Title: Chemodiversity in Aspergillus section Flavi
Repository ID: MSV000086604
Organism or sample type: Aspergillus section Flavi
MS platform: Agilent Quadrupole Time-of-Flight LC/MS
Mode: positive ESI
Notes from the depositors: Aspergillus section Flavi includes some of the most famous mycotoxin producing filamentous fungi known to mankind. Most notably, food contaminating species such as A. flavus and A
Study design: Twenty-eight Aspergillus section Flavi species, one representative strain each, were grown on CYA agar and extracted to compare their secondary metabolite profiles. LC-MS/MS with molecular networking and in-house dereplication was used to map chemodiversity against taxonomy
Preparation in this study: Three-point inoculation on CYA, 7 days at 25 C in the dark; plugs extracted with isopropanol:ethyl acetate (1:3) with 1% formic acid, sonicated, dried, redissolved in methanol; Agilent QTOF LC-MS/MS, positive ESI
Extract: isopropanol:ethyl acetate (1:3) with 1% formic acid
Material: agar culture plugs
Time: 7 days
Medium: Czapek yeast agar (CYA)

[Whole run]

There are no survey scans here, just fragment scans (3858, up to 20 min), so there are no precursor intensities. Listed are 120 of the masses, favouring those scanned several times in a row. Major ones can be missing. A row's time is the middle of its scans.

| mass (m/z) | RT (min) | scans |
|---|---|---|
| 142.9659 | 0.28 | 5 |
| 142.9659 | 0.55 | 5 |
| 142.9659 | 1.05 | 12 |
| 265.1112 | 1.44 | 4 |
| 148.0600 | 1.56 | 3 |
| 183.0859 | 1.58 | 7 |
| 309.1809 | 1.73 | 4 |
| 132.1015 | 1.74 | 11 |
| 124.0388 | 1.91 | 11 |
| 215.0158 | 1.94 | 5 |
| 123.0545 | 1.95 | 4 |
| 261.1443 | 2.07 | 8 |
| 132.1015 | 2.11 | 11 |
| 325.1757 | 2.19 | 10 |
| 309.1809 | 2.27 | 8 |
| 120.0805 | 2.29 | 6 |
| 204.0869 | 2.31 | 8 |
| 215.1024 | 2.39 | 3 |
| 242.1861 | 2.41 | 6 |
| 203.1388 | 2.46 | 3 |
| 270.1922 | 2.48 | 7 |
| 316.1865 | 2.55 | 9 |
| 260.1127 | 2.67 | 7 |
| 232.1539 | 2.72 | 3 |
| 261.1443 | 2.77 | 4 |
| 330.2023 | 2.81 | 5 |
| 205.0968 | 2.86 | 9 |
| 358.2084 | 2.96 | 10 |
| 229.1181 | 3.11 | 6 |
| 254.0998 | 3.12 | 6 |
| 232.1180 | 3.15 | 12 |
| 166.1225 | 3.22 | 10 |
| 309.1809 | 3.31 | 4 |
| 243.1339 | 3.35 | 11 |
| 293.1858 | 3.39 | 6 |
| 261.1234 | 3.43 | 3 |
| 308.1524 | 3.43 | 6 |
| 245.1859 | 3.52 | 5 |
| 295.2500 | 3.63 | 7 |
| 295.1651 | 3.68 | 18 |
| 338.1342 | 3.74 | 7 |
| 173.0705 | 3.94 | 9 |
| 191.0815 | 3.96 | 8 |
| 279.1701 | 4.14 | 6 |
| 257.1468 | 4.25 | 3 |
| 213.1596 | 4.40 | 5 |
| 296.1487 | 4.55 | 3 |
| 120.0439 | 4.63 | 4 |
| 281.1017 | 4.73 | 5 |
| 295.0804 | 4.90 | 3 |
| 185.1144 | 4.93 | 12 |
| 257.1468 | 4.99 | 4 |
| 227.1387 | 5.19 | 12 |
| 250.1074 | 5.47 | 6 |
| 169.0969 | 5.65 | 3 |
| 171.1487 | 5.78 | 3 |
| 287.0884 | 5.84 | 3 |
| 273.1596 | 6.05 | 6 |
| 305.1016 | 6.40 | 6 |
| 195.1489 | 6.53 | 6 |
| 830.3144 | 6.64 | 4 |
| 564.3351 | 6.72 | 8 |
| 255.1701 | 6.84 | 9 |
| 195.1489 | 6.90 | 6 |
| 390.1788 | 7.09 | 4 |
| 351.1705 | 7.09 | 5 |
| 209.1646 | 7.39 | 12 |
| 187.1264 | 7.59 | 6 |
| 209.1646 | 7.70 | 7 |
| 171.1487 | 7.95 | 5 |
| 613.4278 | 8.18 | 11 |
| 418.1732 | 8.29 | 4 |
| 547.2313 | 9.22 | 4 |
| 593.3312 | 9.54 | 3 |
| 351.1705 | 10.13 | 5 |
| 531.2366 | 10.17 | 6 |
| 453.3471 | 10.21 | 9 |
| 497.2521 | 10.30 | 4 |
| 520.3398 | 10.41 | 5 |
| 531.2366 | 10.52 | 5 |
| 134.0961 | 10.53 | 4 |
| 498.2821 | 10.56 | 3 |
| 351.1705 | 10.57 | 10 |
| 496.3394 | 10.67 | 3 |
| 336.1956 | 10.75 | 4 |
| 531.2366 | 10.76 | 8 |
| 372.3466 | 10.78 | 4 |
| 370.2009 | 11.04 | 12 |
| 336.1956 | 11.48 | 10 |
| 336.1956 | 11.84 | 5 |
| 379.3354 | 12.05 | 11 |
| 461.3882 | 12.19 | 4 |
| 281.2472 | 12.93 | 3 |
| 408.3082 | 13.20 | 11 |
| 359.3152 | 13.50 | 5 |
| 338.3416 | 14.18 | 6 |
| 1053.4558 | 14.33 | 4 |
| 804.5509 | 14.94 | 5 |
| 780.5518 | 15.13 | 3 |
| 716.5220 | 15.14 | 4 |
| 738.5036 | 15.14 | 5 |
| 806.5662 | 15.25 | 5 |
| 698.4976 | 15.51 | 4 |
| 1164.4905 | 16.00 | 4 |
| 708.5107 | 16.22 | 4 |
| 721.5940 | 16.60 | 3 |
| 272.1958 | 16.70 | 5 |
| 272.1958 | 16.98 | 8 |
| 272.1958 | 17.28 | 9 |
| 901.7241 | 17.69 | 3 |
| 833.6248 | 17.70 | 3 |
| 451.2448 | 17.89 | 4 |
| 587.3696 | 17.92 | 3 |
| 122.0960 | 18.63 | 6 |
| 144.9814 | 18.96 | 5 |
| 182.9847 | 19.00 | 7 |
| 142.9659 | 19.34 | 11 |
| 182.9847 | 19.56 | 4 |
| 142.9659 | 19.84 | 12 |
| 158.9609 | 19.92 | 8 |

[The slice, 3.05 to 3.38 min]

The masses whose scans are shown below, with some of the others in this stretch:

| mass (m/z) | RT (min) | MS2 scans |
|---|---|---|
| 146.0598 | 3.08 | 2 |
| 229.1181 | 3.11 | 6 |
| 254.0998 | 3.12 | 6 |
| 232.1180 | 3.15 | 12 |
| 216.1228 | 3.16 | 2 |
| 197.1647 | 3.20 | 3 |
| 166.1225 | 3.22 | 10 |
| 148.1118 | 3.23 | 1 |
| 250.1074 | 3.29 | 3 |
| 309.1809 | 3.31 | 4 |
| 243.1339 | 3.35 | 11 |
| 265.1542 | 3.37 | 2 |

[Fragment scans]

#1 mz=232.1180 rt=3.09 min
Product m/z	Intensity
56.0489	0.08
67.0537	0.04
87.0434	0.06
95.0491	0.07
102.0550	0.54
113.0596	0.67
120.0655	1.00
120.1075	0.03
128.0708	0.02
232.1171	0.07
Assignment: C10H18NO5+; most likely C10H17NO5 as [M+H]+. No structure assigned. Estimated probability 0.94.
Assigned peaks: 232.1171: C10H18NO5+ (precursor); 120.0655: C4H10NO3+ (loss of C6H8O2); 113.0596: C6H9O2+ (loss of C4H9NO3); 102.0550: C4H8NO2+ (loss of C6H10O3); 95.0491: C6H7O+ (loss of C4H11NO4); 87.0434: C4H7O2+ (loss of C6H11NO3); 56.0489: C3H6N+ (loss of C7H12O5)
Chance of each structure for C10H17NO5 [M+H]+: CC(=CC(=O)N(O)CCCC(=O)O)CCO (in silico): 21%; other: 79%

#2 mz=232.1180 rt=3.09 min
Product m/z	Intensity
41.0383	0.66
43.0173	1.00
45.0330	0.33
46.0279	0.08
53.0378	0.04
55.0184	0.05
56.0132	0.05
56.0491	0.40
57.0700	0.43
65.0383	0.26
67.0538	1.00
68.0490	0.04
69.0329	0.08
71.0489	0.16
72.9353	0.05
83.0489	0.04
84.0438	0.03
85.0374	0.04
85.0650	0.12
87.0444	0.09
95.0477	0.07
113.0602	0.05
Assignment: C10H18NO5+; most likely C10H17NO5 as [M+H]+. No structure assigned. Estimated probability 0.96.
Assigned peaks: 113.0602: C6H9O2+ (loss of C4H9NO3); 87.0444: C4H7O2+ (loss of C6H11NO3); 85.0650: C5H9O+ (loss of C5H9NO4); 83.0489: C5H7O+ (loss of C5H11NO4); 71.0489: C4H7O+ (loss of C6H11NO4); 69.0329: C4H5O+ (loss of C6H13NO4); 67.0538: C5H7+ (loss of C5H11NO5); 65.0383: C5H5+ (loss of C5H13NO5); 57.0700: C4H9+ (loss of C6H9NO5); 56.0491: C3H6N+ (loss of C7H12O5); 56.0132: C2H2NO+ (loss of C8H16O4); 55.0184: C3H3O+ (loss of C7H15NO4); 53.0378: C4H5+ (loss of C6H13NO5); 46.0279: CH4NO+ (loss of C9H14O4); 45.0330: C2H5O+ (loss of C8H13NO4); 43.0173: C2H3O+ (loss of C8H15NO4); 41.0383: C3H5+ (loss of C7H13NO5)
Chance of each structure for C10H17NO5 [M+H]+: CC(=CC(=O)N(O)CCCC(=O)O)CCO (in silico): 15%; other: 85%

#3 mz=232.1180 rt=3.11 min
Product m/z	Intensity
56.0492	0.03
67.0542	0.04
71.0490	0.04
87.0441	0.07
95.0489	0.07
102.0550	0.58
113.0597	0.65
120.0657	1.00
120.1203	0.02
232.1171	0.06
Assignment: C10H18NO5+; most likely C10H17NO5 as [M+H]+. No structure assigned. Estimated probability 0.94.
Assigned peaks: 232.1171: C10H18NO5+ (precursor); 120.0657: C4H10NO3+ (loss of C6H8O2); 113.0597: C6H9O2+ (loss of C4H9NO3); 102.0550: C4H8NO2+ (loss of C6H10O3); 95.0489: C6H7O+ (loss of C4H11NO4); 87.0441: C4H7O2+ (loss of C6H11NO3); 67.0542: C5H7+ (loss of C5H11NO5)
Chance of each structure for C10H17NO5 [M+H]+: CC(=CC(=O)N(O)CCCC(=O)O)CCO (in silico): 21%; other: 79%

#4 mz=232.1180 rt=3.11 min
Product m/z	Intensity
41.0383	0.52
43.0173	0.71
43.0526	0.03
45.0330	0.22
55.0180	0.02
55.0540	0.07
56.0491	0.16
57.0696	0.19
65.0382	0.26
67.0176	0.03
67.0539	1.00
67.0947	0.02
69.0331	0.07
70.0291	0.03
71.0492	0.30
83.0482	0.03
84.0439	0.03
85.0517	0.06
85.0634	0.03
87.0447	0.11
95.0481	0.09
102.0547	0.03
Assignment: C10H18NO5+; most likely C10H17NO5 as [M+H]+. No structure assigned. Estimated probability 0.96.
Assigned peaks: 95.0481: C6H7O+ (loss of C4H11NO4); 87.0447: C4H7O2+ (loss of C6H11NO3); 71.0492: C4H7O+ (loss of C6H11NO4); 69.0331: C4H5O+ (loss of C6H13NO4); 67.0539: C5H7+ (loss of C5H11NO5); 65.0382: C5H5+ (loss of C5H13NO5); 57.0696: C4H9+ (loss of C6H9NO5); 56.0491: C3H6N+ (loss of C7H12O5); 55.0540: C4H7+ (loss of C6H11NO5); 45.0330: C2H5O+ (loss of C8H13NO4); 43.0173: C2H3O+ (loss of C8H15NO4); 41.0383: C3H5+ (loss of C7H13NO5)
Chance of each structure for C10H17NO5 [M+H]+: CC(=CC(=O)N(O)CCCC(=O)O)CCO (in silico): 15%; other: 85%

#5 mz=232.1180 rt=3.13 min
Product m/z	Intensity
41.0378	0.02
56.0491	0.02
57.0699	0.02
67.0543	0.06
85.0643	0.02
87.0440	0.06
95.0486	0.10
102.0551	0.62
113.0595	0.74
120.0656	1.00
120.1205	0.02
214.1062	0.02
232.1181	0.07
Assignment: C10H18NO5+; most likely C10H17NO5 as [M+H]+. No structure assigned. Estimated probability 0.94.
Assigned peaks: 232.1181: C10H18NO5+ (precursor); 120.0656: C4H10NO3+ (loss of C6H8O2); 113.0595: C6H9O2+ (loss of C4H9NO3); 102.0551: C4H8NO2+ (loss of C6H10O3); 95.0486: C6H7O+ (loss of C4H11NO4); 87.0440: C4H7O2+ (loss of C6H11NO3); 67.0543: C5H7+ (loss of C5H11NO5)
Chance of each structure for C10H17NO5 [M+H]+: CC(=CC(=O)N(O)CCCC(=O)O)CCO (in silico): 21%; other: 79%

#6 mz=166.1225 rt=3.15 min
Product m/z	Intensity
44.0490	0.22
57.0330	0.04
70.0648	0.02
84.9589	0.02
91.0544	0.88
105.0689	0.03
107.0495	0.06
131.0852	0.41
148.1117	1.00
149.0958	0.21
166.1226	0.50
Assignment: Composition C10H16NO+; not identified further. Estimated probability 1.00. Class: Benzene and substituted derivatives.
Assigned peaks: 166.1226: C10H16NO+ (precursor); 149.0958: C10H13O+ (loss of NH3); 148.1117: C10H14N+ (loss of H2O); 131.0852: C10H11+ (loss of H2O + NH3); 107.0495: C7H7O+ (loss of C3H9N); 91.0544: C7H7+ (loss of C3H9NO); 44.0490: C2H6N+ (loss of C8H10O)

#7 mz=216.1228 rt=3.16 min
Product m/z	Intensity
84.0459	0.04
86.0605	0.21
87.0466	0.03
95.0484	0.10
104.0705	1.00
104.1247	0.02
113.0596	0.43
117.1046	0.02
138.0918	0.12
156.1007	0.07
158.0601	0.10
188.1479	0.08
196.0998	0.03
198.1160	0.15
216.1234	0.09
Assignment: C10H18NO4+; most likely C10H17NO4 as [M+H]+. No structure assigned. Estimated probability 0.88. Class: Carboxylic acids and derivatives.
Assigned peaks: 216.1234: C10H18NO4+ (precursor); 156.1007: C8H14NO2+ (loss of C2H4O2); 138.0918: C8H12NO+ (loss of C2H6O3); 113.0596: C6H9O2+ (loss of C4H9NO2); 104.0705: C4H10NO2+ (loss of C6H8O2); 95.0484: C6H7O+ (loss of C4H11NO3); 86.0605: C4H8NO+ (loss of C6H10O3)
Chance of each structure for C10H17NO4 [M+H]+: Fuscoatramide, CC(=CC(=O)NCCCC(=O)O)CCO: 16%; CC(=O)CCCC(=O)NCCCC(=O)O (in silico): 3%; other: 81%

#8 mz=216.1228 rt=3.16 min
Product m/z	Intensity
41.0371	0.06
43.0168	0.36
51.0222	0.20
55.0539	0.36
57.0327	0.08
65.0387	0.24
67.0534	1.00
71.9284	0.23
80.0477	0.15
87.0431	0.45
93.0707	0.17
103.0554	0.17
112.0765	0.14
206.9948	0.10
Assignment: Composition C10H18NO4+; not identified further. Estimated probability 0.99.
Assigned peaks: 87.0431: C4H7O2+ (loss of C6H11NO2); 67.0534: C5H7+ (loss of C5H11NO4); 65.0387: C5H5+ (loss of C5H13NO4); 57.0327: C3H5O+ (loss of C7H13NO3); 55.0539: C4H7+ (loss of C6H11NO4); 51.0222: C4H3+ (loss of C6H15NO4); 43.0168: C2H3O+ (loss of C8H15NO3)

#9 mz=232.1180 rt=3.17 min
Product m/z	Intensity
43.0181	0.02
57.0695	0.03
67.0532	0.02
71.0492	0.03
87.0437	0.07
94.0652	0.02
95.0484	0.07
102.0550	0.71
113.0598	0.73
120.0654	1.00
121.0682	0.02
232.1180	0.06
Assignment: C10H18NO5+; most likely C10H17NO5 as [M+H]+. No structure assigned. Estimated probability 0.94.
Assigned peaks: 232.1180: C10H18NO5+ (precursor); 120.0654: C4H10NO3+ (loss of C6H8O2); 113.0598: C6H9O2+ (loss of C4H9NO3); 102.0550: C4H8NO2+ (loss of C6H10O3); 95.0484: C6H7O+ (loss of C4H11NO4); 87.0437: C4H7O2+ (loss of C6H11NO3)
Chance of each structure for C10H17NO5 [M+H]+: CC(=CC(=O)N(O)CCCC(=O)O)CCO (in silico): 21%; other: 79%

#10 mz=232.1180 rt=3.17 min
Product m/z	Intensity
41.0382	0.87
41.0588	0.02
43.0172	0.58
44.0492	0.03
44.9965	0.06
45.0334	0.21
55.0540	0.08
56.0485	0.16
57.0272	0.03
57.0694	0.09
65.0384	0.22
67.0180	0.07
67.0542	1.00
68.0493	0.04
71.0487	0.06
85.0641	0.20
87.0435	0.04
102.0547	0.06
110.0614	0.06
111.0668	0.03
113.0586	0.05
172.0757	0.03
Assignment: C10H18NO5+; most likely C10H17NO5 as [M+H]+. No structure assigned. Estimated probability 0.95.
Assigned peaks: 113.0586: C6H9O2+ (loss of C4H9NO3); 102.0547: C4H8NO2+ (loss of C6H10O3); 87.0435: C4H7O2+ (loss of C6H11NO3); 85.0641: C5H9O+ (loss of C5H9NO4); 71.0487: C4H7O+ (loss of C6H11NO4); 68.0493: C4H6N+ (loss of C6H12O5); 67.0542: C5H7+ (loss of C5H11NO5); 67.0180: C4H3O+ (loss of C6H15NO4); 65.0384: C5H5+ (loss of C5H13NO5); 57.0694: C4H9+ (loss of C6H9NO5); 56.0485: C3H6N+ (loss of C7H12O5); 55.0540: C4H7+ (loss of C6H11NO5); 45.0334: C2H5O+ (loss of C8H13NO4); 44.9965: CHO2+ (loss of C9H17NO3); 43.0172: C2H3O+ (loss of C8H15NO4); 41.0382: C3H5+ (loss of C7H13NO5)
Chance of each structure for C10H17NO5 [M+H]+: CC(=CC(=O)N(O)CCCC(=O)O)CCO (in silico): 15%; other: 85%

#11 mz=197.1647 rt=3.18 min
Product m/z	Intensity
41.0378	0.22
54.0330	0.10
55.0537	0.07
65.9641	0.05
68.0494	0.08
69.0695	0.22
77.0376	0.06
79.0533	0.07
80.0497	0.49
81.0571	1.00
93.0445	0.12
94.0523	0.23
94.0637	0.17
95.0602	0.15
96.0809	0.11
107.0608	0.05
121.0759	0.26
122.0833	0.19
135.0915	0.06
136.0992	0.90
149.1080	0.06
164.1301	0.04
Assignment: C11H21N2O+; most likely C11H20N2O as [M+H]+. No structure assigned. Estimated probability 0.97. Class: Azoles.
Assigned peaks: 136.0992: C8H12N2+•; 135.0915: C8H11N2+; 122.0833: C7H10N2+•; 107.0608: C6H7N2+; 96.0809: C6H10N+ (loss of C5H11NO); 95.0602: C5H7N2+ (loss of C6H14O); 94.0523: C5H6N2+•; 93.0445: C5H5N2+; 80.0497: C5H6N+ (loss of C6H15NO); 79.0533: C6H7+ (loss of C5H14N2O); 77.0376: C6H5+; 69.0695: C5H9+ (loss of C6H12N2O); 68.0494: C4H6N+ (loss of C7H15NO); 55.0537: C4H7+ (loss of C7H14N2O); 54.0330: C3H4N+ (loss of C8H17NO); 41.0378: C3H5+ (loss of C8H16N2O)

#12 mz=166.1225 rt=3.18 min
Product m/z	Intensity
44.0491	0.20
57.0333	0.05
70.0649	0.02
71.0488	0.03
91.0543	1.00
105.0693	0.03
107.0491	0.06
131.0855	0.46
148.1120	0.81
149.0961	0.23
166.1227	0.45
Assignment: Composition C10H16NO+; not identified further. Estimated probability 1.00. Class: Benzene and substituted derivatives.
Assigned peaks: 166.1227: C10H16NO+ (precursor); 149.0961: C10H13O+ (loss of NH3); 148.1120: C10H14N+ (loss of H2O); 131.0855: C10H11+ (loss of H2O + NH3); 107.0491: C7H7O+ (loss of C3H9N); 91.0543: C7H7+ (loss of C3H9NO); 57.0333: C3H5O+ (loss of C7H11N); 44.0491: C2H6N+ (loss of C8H10O)

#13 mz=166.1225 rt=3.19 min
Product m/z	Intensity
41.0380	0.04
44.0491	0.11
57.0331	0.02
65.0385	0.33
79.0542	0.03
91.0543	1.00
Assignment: Composition C10H16NO+; not identified further. Estimated probability 1.00. Class: Benzene and substituted derivatives.
Assigned peaks: 91.0543: C7H7+ (loss of C3H9NO); 65.0385: C5H5+ (loss of C5H11NO); 44.0491: C2H6N+ (loss of C8H10O)

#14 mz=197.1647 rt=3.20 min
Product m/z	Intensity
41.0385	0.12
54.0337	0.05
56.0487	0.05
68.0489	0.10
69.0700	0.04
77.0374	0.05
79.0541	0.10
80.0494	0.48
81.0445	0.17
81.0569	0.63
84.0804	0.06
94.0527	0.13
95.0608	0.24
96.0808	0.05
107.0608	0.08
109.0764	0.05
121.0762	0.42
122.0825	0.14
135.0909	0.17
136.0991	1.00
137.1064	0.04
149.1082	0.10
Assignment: C11H21N2O+; most likely C11H20N2O as [M+H]+. No structure assigned. Estimated probability 0.98. Class: Azoles.
Assigned peaks: 137.1064: C8H13N2+ (loss of C3H8O); 136.0991: C8H12N2+•; 135.0909: C8H11N2+; 109.0764: C6H9N2+ (loss of C5H12O); 107.0608: C6H7N2+; 96.0808: C6H10N+ (loss of C5H11NO); 95.0608: C5H7N2+ (loss of C6H14O); 94.0527: C5H6N2+•; 84.0804: C5H10N+ (loss of C6H11NO); 81.0445: C4H5N2+ (loss of C7H16O); 80.0494: C5H6N+ (loss of C6H15NO); 79.0541: C6H7+ (loss of C5H14N2O); 77.0374: C6H5+; 69.0700: C5H9+ (loss of C6H12N2O); 68.0489: C4H6N+ (loss of C7H15NO); 56.0487: C3H6N+ (loss of C8H15NO); 54.0337: C3H4N+ (loss of C8H17NO); 41.0385: C3H5+ (loss of C8H16N2O)

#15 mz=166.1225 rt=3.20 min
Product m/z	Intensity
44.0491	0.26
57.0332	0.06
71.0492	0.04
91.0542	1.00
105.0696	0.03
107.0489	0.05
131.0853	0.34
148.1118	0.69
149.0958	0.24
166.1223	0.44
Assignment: Composition C10H16NO+; not identified further. Estimated probability 1.00.
Assigned peaks: 166.1223: C10H16NO+ (precursor); 149.0958: C10H13O+ (loss of NH3); 148.1118: C10H14N+ (loss of H2O); 131.0853: C10H11+ (loss of H2O + NH3); 107.0489: C7H7O+ (loss of C3H9N); 91.0542: C7H7+ (loss of C3H9NO); 57.0332: C3H5O+ (loss of C7H11N); 44.0491: C2H6N+ (loss of C8H10O)

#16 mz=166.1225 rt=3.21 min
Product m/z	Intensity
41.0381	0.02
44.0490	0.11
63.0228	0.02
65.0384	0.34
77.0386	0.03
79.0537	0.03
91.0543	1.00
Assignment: Composition C10H16NO+; not identified further. Estimated probability 1.00. Class: Benzene and substituted derivatives.
Assigned peaks: 91.0543: C7H7+ (loss of C3H9NO); 65.0384: C5H5+ (loss of C5H11NO); 44.0490: C2H6N+ (loss of C8H10O)

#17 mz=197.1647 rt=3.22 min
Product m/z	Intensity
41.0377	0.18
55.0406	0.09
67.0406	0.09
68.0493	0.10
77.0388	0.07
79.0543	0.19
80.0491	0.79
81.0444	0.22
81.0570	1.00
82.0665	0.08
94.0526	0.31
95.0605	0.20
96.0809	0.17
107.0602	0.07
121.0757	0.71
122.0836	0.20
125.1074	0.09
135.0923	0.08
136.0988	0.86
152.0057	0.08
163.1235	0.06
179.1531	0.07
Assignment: C11H21N2O+; most likely C11H20N2O as [M+H]+. No structure assigned. Estimated probability 0.97. Class: Azoles.
Assigned peaks: 179.1531: C11H19N2+ (loss of H2O); 163.1235: C10H15N2+; 136.0988: C8H12N2+•; 135.0923: C8H11N2+; 125.1074: C7H13N2+ (loss of C4H8O); 122.0836: C7H10N2+•; 107.0602: C6H7N2+; 96.0809: C6H10N+ (loss of C5H11NO); 95.0605: C5H7N2+ (loss of C6H14O); 94.0526: C5H6N2+•; 81.0444: C4H5N2+ (loss of C7H16O); 80.0491: C5H6N+ (loss of C6H15NO); 79.0543: C6H7+ (loss of C5H14N2O); 77.0388: C6H5+; 68.0493: C4H6N+ (loss of C7H15NO); 41.0377: C3H5+ (loss of C8H16N2O)

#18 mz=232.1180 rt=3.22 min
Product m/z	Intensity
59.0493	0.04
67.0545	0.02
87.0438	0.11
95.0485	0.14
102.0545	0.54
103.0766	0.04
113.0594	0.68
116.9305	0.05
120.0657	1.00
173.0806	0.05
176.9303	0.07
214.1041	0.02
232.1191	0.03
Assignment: C10H18NO5+; most likely C10H17NO5 as [M+H]+. No structure assigned. Estimated probability 0.93.
Assigned peaks: 232.1191: C10H18NO5+ (precursor); 173.0806: C8H13O4+ (loss of C2H5NO); 120.0657: C4H10NO3+ (loss of C6H8O2); 113.0594: C6H9O2+ (loss of C4H9NO3); 102.0545: C4H8NO2+ (loss of C6H10O3); 95.0485: C6H7O+ (loss of C4H11NO4); 87.0438: C4H7O2+ (loss of C6H11NO3)
Chance of each structure for C10H17NO5 [M+H]+: CC(=CC(=O)N(O)CCCC(=O)O)CCO (in silico): 21%; other: 79%

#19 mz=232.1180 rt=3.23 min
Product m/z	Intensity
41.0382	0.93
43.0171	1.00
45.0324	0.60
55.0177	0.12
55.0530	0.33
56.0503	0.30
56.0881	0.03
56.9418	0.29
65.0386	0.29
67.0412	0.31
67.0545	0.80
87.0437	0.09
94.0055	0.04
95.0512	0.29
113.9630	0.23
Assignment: C10H18NO5+; most likely C10H17NO5 as [M+H]+. No structure assigned. Estimated probability 0.92.
Assigned peaks: 87.0437: C4H7O2+ (loss of C6H11NO3); 67.0545: C5H7+ (loss of C5H11NO5); 65.0386: C5H5+ (loss of C5H13NO5); 56.0503: C3H6N+ (loss of C7H12O5); 55.0177: C3H3O+ (loss of C7H15NO4); 45.0324: C2H5O+ (loss of C8H13NO4); 43.0171: C2H3O+ (loss of C8H15NO4); 41.0382: C3H5+ (loss of C7H13NO5)
Chance of each structure for C10H17NO5 [M+H]+: CC(=CC(=O)N(O)CCCC(=O)O)CCO (in silico): 15%; other: 85%

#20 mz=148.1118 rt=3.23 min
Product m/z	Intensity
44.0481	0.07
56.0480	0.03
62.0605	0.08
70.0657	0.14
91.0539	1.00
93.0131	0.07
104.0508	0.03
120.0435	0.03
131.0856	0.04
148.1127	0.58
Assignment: C10H14N+; most likely C10H13N as [M+H]+. No structure assigned. Estimated probability 0.96.
Assigned peaks: 148.1127: C10H14N+ (precursor); 131.0856: C10H11+ (loss of NH3); 91.0539: C7H7+ (loss of C3H7N); 70.0657: C4H8N+ (loss of C6H6)
Chance of each structure for C10H13N [M+H]+: 4-phenylbut-2-en-2-amine, CC(N)=CCc1ccccc1: 12%; 2-benzyl-2-methylaziridine, CC1(Cc2ccccc2)CN1: 5%; other: 83%

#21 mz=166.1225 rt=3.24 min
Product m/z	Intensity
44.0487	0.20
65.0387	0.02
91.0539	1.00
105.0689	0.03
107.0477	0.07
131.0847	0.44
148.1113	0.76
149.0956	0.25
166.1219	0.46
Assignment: Composition C10H16NO+; not identified further. Estimated probability 1.00.
Assigned peaks: 166.1219: C10H16NO+ (precursor); 149.0956: C10H13O+ (loss of NH3); 148.1113: C10H14N+ (loss of H2O); 131.0847: C10H11+ (loss of H2O + NH3); 91.0539: C7H7+ (loss of C3H9NO); 44.0487: C2H6N+ (loss of C8H10O)

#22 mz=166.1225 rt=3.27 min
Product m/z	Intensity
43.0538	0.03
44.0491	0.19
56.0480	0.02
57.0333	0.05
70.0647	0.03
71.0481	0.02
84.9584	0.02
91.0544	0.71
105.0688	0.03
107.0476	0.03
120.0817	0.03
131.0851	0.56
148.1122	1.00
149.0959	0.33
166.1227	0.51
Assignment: Composition C10H16NO+; not identified further. Estimated probability 1.00.
Assigned peaks: 166.1227: C10H16NO+ (precursor); 149.0959: C10H13O+ (loss of NH3); 148.1122: C10H14N+ (loss of H2O); 131.0851: C10H11+ (loss of H2O + NH3); 91.0544: C7H7+ (loss of C3H9NO); 57.0333: C3H5O+ (loss of C7H11N); 44.0491: C2H6N+ (loss of C8H10O)

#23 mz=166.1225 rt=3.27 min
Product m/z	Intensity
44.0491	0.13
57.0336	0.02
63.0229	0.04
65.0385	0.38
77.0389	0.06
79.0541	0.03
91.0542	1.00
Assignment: Composition C10H16NO+; not identified further. Estimated probability 1.00. Class: Benzene and substituted derivatives.
Assigned peaks: 91.0542: C7H7+ (loss of C3H9NO); 77.0389: C6H5+ (loss of C4H11NO); 65.0385: C5H5+ (loss of C5H11NO); 63.0229: C5H3+ (loss of C5H13NO); 44.0491: C2H6N+ (loss of C8H10O)

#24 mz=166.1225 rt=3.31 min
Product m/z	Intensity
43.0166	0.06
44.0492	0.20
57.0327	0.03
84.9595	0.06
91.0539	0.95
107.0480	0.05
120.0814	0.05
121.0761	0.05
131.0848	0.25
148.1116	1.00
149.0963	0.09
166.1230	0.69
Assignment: Composition C10H16NO+; not identified further. Estimated probability 1.00. Class: Benzene and substituted derivatives.
Assigned peaks: 166.1230: C10H16NO+ (precursor); 149.0963: C10H13O+ (loss of NH3); 148.1116: C10H14N+ (loss of H2O); 131.0848: C10H11+ (loss of H2O + NH3); 120.0814: C8H10N+ (loss of C2H6O); 107.0480: C7H7O+ (loss of C3H9N); 91.0539: C7H7+ (loss of C3H9NO); 44.0492: C2H6N+ (loss of C8H10O)

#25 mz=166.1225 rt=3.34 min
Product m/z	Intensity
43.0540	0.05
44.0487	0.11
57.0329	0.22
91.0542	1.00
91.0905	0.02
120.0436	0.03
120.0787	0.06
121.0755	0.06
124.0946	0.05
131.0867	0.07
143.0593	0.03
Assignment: Composition C10H16NO+; not identified further. Estimated probability 0.99.
Assigned peaks: 91.0542: C7H7+ (loss of C3H9NO); 57.0329: C3H5O+ (loss of C7H11N); 44.0487: C2H6N+ (loss of C8H10O); 43.0540: C3H7+ (loss of C7H9NO)

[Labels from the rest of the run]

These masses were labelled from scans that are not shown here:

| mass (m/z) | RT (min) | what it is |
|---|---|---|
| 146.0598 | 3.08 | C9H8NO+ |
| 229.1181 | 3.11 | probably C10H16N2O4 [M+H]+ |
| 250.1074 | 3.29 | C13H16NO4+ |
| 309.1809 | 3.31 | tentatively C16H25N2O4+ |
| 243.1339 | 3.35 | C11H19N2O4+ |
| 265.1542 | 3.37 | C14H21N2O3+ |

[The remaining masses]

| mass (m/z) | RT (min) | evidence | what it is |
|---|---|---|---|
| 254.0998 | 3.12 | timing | probably [M+Na]+ of the molecule that gives 232.1180 (C10H17NO5) |
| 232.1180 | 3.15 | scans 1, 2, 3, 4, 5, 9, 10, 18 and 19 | probably C10H17NO5 [M+H]+ |
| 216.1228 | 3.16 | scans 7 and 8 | probably C10H17NO4 [M+H]+ |
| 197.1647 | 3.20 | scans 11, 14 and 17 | probably C11H20N2O [M+H]+ |
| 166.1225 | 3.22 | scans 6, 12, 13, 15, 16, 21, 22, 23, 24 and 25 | C10H16NO+ |
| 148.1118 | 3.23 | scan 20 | probably C10H13N [M+H]+ |

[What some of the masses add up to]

- At 3.15 min, 2 masses probably come from one molecule, C10H17NO5: 232.1180 [M+H]+ and 254.0998 [M+Na]+.